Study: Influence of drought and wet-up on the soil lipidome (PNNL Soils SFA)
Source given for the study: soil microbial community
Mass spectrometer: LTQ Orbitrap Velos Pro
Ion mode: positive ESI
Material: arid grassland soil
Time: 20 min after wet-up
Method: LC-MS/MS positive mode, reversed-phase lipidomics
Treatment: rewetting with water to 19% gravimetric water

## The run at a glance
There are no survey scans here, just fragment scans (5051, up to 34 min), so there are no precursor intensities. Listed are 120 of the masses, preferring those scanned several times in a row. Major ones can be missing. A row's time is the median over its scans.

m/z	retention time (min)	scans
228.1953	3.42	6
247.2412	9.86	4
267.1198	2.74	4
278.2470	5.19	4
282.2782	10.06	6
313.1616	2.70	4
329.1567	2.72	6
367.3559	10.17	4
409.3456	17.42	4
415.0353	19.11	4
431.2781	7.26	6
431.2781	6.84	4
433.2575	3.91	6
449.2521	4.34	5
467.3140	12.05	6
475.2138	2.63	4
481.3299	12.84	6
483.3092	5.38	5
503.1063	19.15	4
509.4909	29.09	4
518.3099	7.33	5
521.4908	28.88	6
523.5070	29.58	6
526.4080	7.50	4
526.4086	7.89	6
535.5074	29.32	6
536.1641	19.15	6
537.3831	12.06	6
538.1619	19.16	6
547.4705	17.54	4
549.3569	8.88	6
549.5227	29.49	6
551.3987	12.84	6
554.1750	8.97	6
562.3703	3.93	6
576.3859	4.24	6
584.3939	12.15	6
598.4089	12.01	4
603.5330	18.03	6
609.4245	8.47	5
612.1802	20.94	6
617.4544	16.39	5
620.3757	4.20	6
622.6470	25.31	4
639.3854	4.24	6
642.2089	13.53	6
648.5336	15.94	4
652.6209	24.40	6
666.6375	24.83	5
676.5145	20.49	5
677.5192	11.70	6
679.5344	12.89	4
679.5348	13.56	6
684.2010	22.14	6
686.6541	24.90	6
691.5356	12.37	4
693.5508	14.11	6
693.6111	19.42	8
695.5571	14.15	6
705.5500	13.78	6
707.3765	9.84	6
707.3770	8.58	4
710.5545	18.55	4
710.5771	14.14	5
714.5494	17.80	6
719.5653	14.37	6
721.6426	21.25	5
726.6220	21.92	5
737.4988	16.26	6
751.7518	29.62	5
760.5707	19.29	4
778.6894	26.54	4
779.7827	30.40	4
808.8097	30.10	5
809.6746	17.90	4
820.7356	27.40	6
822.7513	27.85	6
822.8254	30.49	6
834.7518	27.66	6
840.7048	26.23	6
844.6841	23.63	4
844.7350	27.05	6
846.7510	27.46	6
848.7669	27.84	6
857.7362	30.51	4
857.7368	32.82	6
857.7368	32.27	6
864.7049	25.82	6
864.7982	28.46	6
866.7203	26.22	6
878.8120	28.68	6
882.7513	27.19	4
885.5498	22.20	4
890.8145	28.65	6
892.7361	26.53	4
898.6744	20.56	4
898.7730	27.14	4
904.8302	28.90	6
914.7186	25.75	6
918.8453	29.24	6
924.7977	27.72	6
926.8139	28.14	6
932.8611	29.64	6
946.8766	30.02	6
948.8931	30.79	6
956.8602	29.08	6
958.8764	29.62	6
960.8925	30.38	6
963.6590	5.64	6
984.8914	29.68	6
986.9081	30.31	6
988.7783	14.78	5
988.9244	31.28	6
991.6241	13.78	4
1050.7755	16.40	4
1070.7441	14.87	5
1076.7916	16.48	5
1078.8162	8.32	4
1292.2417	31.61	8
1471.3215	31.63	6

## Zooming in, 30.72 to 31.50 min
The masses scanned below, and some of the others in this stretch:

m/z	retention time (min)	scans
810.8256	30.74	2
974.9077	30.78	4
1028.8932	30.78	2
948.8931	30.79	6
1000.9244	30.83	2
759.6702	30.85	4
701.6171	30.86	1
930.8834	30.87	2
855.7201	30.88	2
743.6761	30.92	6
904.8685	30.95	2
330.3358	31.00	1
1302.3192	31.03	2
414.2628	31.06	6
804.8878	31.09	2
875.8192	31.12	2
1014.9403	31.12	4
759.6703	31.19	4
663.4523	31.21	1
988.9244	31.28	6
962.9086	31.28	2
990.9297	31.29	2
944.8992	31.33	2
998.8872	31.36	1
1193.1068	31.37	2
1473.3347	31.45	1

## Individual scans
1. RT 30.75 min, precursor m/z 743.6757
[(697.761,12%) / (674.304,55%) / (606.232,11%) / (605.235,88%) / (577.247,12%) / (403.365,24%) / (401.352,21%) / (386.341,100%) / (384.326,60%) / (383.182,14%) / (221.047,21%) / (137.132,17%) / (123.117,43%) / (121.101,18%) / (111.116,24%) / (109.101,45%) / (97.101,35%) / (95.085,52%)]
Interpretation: Small ions: 137.132 C10H17+, 123.117 C9H15+, 121.101 C9H13+, 111.116 C8H15+, 109.101 C8H13+, 97.101 C7H13+, 95.085 C7H11+. No confident formula. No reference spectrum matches.

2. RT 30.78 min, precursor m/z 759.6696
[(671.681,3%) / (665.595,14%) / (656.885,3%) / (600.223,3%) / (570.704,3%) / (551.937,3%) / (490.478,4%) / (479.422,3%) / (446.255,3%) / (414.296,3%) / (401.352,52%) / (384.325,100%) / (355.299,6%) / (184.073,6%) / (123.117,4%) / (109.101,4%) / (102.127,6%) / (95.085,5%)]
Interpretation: Small ions: 102.127 C6H16N+, 95.085 C7H11+. Ranked ion formulas (unconfirmed): C46H87N4O4+ 0.12; C44H92N2O5P+ 0.10. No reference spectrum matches.

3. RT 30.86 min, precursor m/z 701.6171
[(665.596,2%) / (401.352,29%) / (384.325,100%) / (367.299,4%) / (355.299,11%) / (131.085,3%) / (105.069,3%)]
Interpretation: [M+H]+ of C44H80N2O4; a weak lead is CCCCCCC(O)CCCCCCCCCCC(=O)NCc1cccc(CNC(=O)CCCCCCCCCCC(O)CCCCCC)c1 or something close to it. Confidence 0.53. Likely class: Fatty Acyls.
Peak assignments:
m/z 401.352 C26H45N2O+
m/z 384.325 C26H42NO+
m/z 355.299 C25H39O+

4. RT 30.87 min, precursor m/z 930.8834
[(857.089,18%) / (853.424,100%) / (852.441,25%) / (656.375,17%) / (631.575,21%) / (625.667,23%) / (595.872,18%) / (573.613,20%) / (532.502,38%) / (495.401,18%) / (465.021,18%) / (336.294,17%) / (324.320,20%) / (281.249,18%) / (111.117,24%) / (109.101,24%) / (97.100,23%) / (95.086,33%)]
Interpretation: Ion formula probably C60H116NO5+. This scan alone may not settle the call.

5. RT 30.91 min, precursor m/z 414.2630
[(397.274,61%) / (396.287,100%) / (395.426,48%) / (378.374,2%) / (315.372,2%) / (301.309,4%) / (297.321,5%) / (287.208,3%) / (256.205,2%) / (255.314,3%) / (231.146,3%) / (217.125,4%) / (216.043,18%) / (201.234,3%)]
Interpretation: Composition C25H36NO4+; not identified further. This scan alone may not settle the call. Some main peaks are unassigned, so the spectrum may be mixed.

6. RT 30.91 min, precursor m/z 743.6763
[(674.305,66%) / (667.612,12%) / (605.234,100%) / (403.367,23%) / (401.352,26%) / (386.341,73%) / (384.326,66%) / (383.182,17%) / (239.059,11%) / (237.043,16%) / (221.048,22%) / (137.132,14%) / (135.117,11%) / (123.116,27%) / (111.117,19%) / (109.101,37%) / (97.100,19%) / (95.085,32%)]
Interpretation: Ion formula probably C49H88N2NaO+. This scan alone may not settle the call. Confidence 0.82.
Peak assignments:
m/z 403.367 C26H47N2O+
m/z 401.352 C26H45N2O+
m/z 386.341 C26H44NO+
m/z 384.326 C26H42NO+
m/z 137.132 C10H17+
m/z 135.117 C10H15+
m/z 123.116 C9H15+
m/z 111.117 C8H15+
m/z 109.101 C8H13+
m/z 97.100 C7H13+
m/z 95.085 C7H11+

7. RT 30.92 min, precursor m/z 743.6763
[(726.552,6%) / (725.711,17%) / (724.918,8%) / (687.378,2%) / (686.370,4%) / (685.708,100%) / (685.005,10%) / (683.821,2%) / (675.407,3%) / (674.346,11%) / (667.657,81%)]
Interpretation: Composition C49H88N2NaO+; not identified further. This scan alone may not settle the call.

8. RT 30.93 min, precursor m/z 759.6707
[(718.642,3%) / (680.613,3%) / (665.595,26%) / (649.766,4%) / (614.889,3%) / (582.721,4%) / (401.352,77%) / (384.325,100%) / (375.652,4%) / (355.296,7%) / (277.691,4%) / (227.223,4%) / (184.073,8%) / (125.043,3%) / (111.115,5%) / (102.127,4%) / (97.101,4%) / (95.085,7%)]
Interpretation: Small ions: 95.085 C7H11+. Ranked ion formulas (unconfirmed): C44H92N2O5P+ 0.22. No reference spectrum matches.

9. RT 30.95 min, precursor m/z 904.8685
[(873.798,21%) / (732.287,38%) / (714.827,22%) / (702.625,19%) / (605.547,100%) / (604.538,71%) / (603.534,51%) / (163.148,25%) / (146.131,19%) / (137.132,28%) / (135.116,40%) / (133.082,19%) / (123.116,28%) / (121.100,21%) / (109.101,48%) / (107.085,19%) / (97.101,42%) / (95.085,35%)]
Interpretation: Small ions: 137.132 C10H17+, 135.116 C10H15+, 123.116 C9H15+, 121.100 C9H13+, 109.101 C8H13+, 107.085 C8H11+, 97.101 C7H13+, 95.085 C7H11+. No confident formula. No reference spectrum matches.

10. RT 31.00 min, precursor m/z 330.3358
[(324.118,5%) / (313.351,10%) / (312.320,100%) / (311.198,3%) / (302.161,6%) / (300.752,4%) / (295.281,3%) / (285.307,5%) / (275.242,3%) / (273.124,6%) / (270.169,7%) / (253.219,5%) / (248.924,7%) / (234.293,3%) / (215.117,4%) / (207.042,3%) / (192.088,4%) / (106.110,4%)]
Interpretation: Ion formula probably C20H44NO2+.

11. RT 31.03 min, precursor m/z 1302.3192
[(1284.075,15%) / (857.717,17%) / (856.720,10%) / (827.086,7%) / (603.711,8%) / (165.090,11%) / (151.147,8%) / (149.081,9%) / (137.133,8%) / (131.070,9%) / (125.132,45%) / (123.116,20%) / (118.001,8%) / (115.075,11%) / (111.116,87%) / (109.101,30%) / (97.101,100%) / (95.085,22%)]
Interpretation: Small ions: 151.147 C11H19+, 149.081 C6H13O4+, 125.132 C9H17+, 123.116 C9H15+, 111.116 C8H15+, 109.101 C8H13+, 97.101 C7H13+, 95.085 C7H11+. No confident formula. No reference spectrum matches.

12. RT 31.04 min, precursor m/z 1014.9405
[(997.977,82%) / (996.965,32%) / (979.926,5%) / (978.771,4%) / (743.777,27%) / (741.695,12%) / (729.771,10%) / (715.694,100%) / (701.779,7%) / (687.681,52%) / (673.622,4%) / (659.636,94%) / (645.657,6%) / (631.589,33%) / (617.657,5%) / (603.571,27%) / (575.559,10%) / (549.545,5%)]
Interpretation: Ion formula probably C65H124NO6+. This scan alone may not settle the call.

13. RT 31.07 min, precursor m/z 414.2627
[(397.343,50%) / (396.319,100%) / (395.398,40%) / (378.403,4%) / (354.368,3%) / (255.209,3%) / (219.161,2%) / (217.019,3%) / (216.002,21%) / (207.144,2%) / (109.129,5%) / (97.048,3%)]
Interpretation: Composition C25H36NO4+; not identified further. This scan alone may not settle the call. Some main peaks are unassigned, so the spectrum may be mixed.

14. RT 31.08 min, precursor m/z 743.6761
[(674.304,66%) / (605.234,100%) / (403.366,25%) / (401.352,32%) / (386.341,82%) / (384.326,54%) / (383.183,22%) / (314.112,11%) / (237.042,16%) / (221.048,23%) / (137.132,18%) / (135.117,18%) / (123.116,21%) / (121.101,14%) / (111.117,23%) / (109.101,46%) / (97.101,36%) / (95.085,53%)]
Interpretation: Composition C49H88N2NaO+; not identified further. This scan alone may not settle the call. Confidence 0.90.
Peak assignments:
m/z 401.352 C26H45N2O+
m/z 386.341 C26H44NO+
m/z 384.326 C26H42NO+
m/z 137.132 C10H17+
m/z 135.117 C10H15+
m/z 123.116 C9H15+
m/z 121.101 C9H13+
m/z 111.117 C8H15+
m/z 109.101 C8H13+
m/z 97.101 C7H13+
m/z 95.085 C7H11+

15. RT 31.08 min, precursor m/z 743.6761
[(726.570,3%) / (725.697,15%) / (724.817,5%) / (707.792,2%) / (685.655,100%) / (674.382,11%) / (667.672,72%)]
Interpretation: Composition C49H88N2NaO+; not identified further. This scan alone may not settle the call.

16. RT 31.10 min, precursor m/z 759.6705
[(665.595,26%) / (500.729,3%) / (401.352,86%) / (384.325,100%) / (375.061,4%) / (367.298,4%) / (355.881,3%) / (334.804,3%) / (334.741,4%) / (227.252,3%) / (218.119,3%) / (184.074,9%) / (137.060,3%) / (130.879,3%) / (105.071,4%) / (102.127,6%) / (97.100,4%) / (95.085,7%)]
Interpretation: Small ions: 102.127 C6H16N+, 95.085 C7H11+. Ranked ion formulas (unconfirmed): C44H92N2O5P+ 0.21. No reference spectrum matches.

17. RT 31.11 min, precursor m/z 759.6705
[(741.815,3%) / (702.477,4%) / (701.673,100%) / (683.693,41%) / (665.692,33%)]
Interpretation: Ranked ion formulas (unconfirmed): C44H92N2O5P+ 0.11. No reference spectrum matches.

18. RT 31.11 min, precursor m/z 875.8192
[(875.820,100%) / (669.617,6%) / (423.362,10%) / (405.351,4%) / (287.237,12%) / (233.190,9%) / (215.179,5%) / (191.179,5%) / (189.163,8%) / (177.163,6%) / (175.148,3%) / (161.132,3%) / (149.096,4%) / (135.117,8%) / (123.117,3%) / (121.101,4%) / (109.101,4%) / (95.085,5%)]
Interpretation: Small ions: 161.132 C12H17+, 149.096 C10H13O+, 135.117 C10H15+, 123.117 C9H15+, 121.101 C9H13+, 109.101 C8H13+, 95.085 C7H11+. No confident formula. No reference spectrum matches.

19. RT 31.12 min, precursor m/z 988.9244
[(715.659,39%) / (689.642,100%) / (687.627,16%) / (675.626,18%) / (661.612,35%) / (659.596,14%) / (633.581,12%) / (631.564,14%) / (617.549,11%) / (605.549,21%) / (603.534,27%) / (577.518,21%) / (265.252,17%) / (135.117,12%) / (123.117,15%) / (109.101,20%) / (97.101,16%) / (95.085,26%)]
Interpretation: [M+NH4]+ of TG 60:2, C63H118O6 (rule-based lipid annotation). Sum composition; the individual chains are not resolved.
Peak assignments:
m/z 715.659 C47H87O4+
m/z 689.642 C45H85O4+
m/z 687.627 C45H83O4+
m/z 675.626 C44H83O4+
m/z 661.612 C43H81O4+
m/z 659.596 C43H79O4+
m/z 633.581 C41H77O4+
m/z 631.564 C41H75O4+
m/z 617.549 C40H73O4+
m/z 605.549 C39H73O4+
m/z 603.534 C39H71O4+
m/z 577.518 C37H69O4+
m/z 265.252 C18H33O+
m/z 135.117 C10H15+
m/z 123.117 C9H15+
m/z 109.101 C8H13+
m/z 97.101 C7H13+
m/z 95.085 C7H11+

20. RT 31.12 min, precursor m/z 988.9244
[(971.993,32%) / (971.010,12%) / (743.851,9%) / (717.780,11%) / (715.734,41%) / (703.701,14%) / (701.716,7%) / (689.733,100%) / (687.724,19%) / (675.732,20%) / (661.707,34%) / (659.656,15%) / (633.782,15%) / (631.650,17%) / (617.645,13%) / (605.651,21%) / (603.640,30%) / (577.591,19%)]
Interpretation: Ion formula probably C63H122NO6+.

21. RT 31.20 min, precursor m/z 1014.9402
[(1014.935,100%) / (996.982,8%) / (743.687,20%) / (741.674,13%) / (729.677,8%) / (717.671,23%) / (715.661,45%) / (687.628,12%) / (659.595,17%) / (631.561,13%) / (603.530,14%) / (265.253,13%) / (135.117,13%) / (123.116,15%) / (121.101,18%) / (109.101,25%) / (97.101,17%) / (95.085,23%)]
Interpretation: Level 3: TG 62:3 | C65H120O6 | [M+NH4]+.
Peak assignments:
m/z 1014.935 C65H124NO6+ precursor
m/z 743.687 C49H91O4+
m/z 741.674 C49H89O4+
m/z 717.671 C47H89O4+
m/z 687.628 C45H83O4+
m/z 659.595 C43H79O4+
m/z 265.253 C18H33O+
m/z 135.117 C10H15+
m/z 123.116 C9H15+
m/z 121.101 C9H13+
m/z 109.101 C8H13+
m/z 97.101 C7H13+
m/z 95.085 C7H11+

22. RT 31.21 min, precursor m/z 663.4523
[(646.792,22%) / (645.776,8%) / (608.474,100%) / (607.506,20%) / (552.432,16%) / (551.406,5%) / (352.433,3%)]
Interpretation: Composition C42H64O4P+; not identified further. This scan alone may not settle the call.

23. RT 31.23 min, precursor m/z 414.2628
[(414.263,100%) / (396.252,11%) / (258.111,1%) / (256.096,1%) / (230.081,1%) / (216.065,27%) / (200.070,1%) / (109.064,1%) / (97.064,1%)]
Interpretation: Likely formula C25H35NO4 ([M+H]+, ion C25H36NO4+). Confidence 0.99.
Possible structures for C25H35NO4 [M+H]+ (probability):
CCC(C)CC(C)CCC1CCCC(c2c(O)c(-c3ccc(O)cc3)c[nH]c2=O)O1 0.21
CCC(C)CC(C)CCC1CCCC(c2c(O)c(-c3ccccc3)cn(O)c2=O)O1 (in silico) 0.04
none of these 0.75
Peak assignments:
m/z 414.263 C25H36NO4+ precursor
m/z 396.252 C25H34NO3+ loss of H2O
m/z 230.081 C13H12NO3+ loss of C12H24O
m/z 216.065 C12H10NO3+ loss of C13H26O
m/z 109.064 C7H9O+

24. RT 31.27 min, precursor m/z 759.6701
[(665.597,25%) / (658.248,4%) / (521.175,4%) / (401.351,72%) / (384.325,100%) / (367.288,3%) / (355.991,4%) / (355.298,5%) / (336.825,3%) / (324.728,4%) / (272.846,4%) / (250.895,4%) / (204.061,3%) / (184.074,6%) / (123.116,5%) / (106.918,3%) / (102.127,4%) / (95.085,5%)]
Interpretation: Small ions: 123.116 C9H15+. Ranked ion formulas (unconfirmed): C46H87N4O4+ 0.10. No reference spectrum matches.

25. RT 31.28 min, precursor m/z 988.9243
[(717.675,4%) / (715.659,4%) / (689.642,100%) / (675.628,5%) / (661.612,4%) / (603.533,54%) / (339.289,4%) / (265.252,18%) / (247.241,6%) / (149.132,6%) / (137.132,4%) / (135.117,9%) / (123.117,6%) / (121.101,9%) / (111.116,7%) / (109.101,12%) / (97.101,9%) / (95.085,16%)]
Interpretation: Level 3: TG 60:2 | C63H118O6 | [M+NH4]+.
Peak assignments:
m/z 715.659 C47H87O4+
m/z 689.642 C45H85O4+
m/z 675.628 C44H83O4+
m/z 603.533 C39H71O4+
m/z 339.289 C21H39O3+
m/z 265.252 C18H33O+
m/z 247.241 C18H31+
m/z 149.132 C11H17+
m/z 137.132 C10H17+
m/z 135.117 C10H15+
m/z 123.117 C9H15+
m/z 121.101 C9H13+
m/z 111.116 C8H15+
m/z 109.101 C8H13+
m/z 97.101 C7H13+
m/z 95.085 C7H11+

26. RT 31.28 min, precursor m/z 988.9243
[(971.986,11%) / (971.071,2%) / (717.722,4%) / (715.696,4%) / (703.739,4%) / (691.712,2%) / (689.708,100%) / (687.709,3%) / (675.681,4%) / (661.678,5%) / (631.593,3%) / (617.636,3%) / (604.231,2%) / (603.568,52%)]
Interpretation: Composition C63H122NO6+; not identified further. This scan alone may not settle the call.

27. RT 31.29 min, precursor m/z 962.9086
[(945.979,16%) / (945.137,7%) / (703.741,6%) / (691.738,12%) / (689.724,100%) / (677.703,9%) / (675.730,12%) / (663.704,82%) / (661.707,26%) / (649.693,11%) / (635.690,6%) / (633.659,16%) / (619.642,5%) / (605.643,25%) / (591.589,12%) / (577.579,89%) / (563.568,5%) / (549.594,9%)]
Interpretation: Ion formula probably C61H120NO6+.

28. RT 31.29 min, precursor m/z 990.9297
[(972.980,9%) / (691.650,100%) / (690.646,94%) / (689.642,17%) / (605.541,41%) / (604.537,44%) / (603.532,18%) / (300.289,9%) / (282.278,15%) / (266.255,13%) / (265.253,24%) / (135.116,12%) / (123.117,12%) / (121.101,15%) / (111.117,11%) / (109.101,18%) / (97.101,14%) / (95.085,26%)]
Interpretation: Ion formula probably C63H122NO6+. The selected precursor is its M+2 isotope peak.

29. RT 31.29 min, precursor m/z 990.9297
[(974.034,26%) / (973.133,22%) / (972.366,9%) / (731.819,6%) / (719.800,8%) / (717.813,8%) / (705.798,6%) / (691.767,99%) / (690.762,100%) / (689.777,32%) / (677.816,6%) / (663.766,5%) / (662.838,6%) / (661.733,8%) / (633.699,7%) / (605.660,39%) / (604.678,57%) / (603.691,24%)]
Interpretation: Composition C63H122NO6+; not identified further. The selected precursor is its M+2 isotope peak.

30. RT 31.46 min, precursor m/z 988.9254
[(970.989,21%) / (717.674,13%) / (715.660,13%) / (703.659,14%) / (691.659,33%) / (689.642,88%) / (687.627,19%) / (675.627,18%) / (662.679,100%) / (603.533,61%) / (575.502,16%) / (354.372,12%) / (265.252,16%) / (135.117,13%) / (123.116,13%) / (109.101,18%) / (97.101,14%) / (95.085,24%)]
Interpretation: Composition C63H122NO6+; not identified further. Confidence 0.96.
Peak assignments:
m/z 717.674 C47H89O4+
m/z 715.660 C47H87O4+
m/z 703.659 C46H87O4+
m/z 691.659 C45H87O4+
m/z 689.642 C45H85O4+
m/z 687.627 C45H83O4+
m/z 675.627 C44H83O4+
m/z 662.679 C44H88NO2+
m/z 603.533 C39H71O4+
m/z 575.502 C37H67O4+
m/z 354.372 C23H48NO+
m/z 265.252 C18H33O+
m/z 135.117 C10H15+
m/z 123.116 C9H15+
m/z 109.101 C8H13+
m/z 97.101 C7H13+
m/z 95.085 C7H11+

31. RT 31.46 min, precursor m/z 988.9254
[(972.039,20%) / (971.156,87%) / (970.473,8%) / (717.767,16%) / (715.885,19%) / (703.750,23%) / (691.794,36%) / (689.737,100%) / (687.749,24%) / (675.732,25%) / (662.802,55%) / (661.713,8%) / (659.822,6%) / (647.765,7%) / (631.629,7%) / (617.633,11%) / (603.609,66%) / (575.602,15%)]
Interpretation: Ion formula probably C63H122NO6+. This scan alone may not settle the call.

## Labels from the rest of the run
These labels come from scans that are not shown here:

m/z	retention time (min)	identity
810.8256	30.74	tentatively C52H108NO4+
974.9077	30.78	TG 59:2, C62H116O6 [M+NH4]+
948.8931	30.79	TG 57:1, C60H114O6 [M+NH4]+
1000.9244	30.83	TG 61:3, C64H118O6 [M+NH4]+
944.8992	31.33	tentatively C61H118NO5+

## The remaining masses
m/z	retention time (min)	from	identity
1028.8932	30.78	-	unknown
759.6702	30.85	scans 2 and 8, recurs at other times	unknown (perhaps background, or a peak's tail)
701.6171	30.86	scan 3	tentatively CCCCCCC(O)CCCCCCCCCCC(=O)NCc1cccc(CNC(=O)CCCCCCCCCCC(O)CCCCCC)c1 or an isomer, C44H80N2O4 [M+H]+, usually a lab contaminant
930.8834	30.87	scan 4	tentatively C60H116NO5+
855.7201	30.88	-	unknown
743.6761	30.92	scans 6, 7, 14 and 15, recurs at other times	tentatively C49H88N2NaO+ (perhaps background, or a peak's tail)
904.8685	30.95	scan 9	unknown
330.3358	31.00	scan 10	tentatively C20H44NO2+
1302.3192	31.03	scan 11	unknown
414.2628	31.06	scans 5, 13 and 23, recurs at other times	probably C25H35NO4 [M+H]+ (perhaps background, or a peak's tail)
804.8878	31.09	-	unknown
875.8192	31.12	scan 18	unknown
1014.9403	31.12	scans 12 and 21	TG 62:3, C65H120O6 [M+NH4]+
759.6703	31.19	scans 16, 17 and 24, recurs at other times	unknown (perhaps background, or a peak's tail)
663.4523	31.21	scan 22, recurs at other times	probably C42H64O4P+ (perhaps background, or a peak's tail)
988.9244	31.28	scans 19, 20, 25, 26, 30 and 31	TG 60:2, C63H118O6 [M+NH4]+
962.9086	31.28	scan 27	tentatively C61H120NO6+
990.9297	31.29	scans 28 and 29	perhaps an isotope peak of C63H122NO6+
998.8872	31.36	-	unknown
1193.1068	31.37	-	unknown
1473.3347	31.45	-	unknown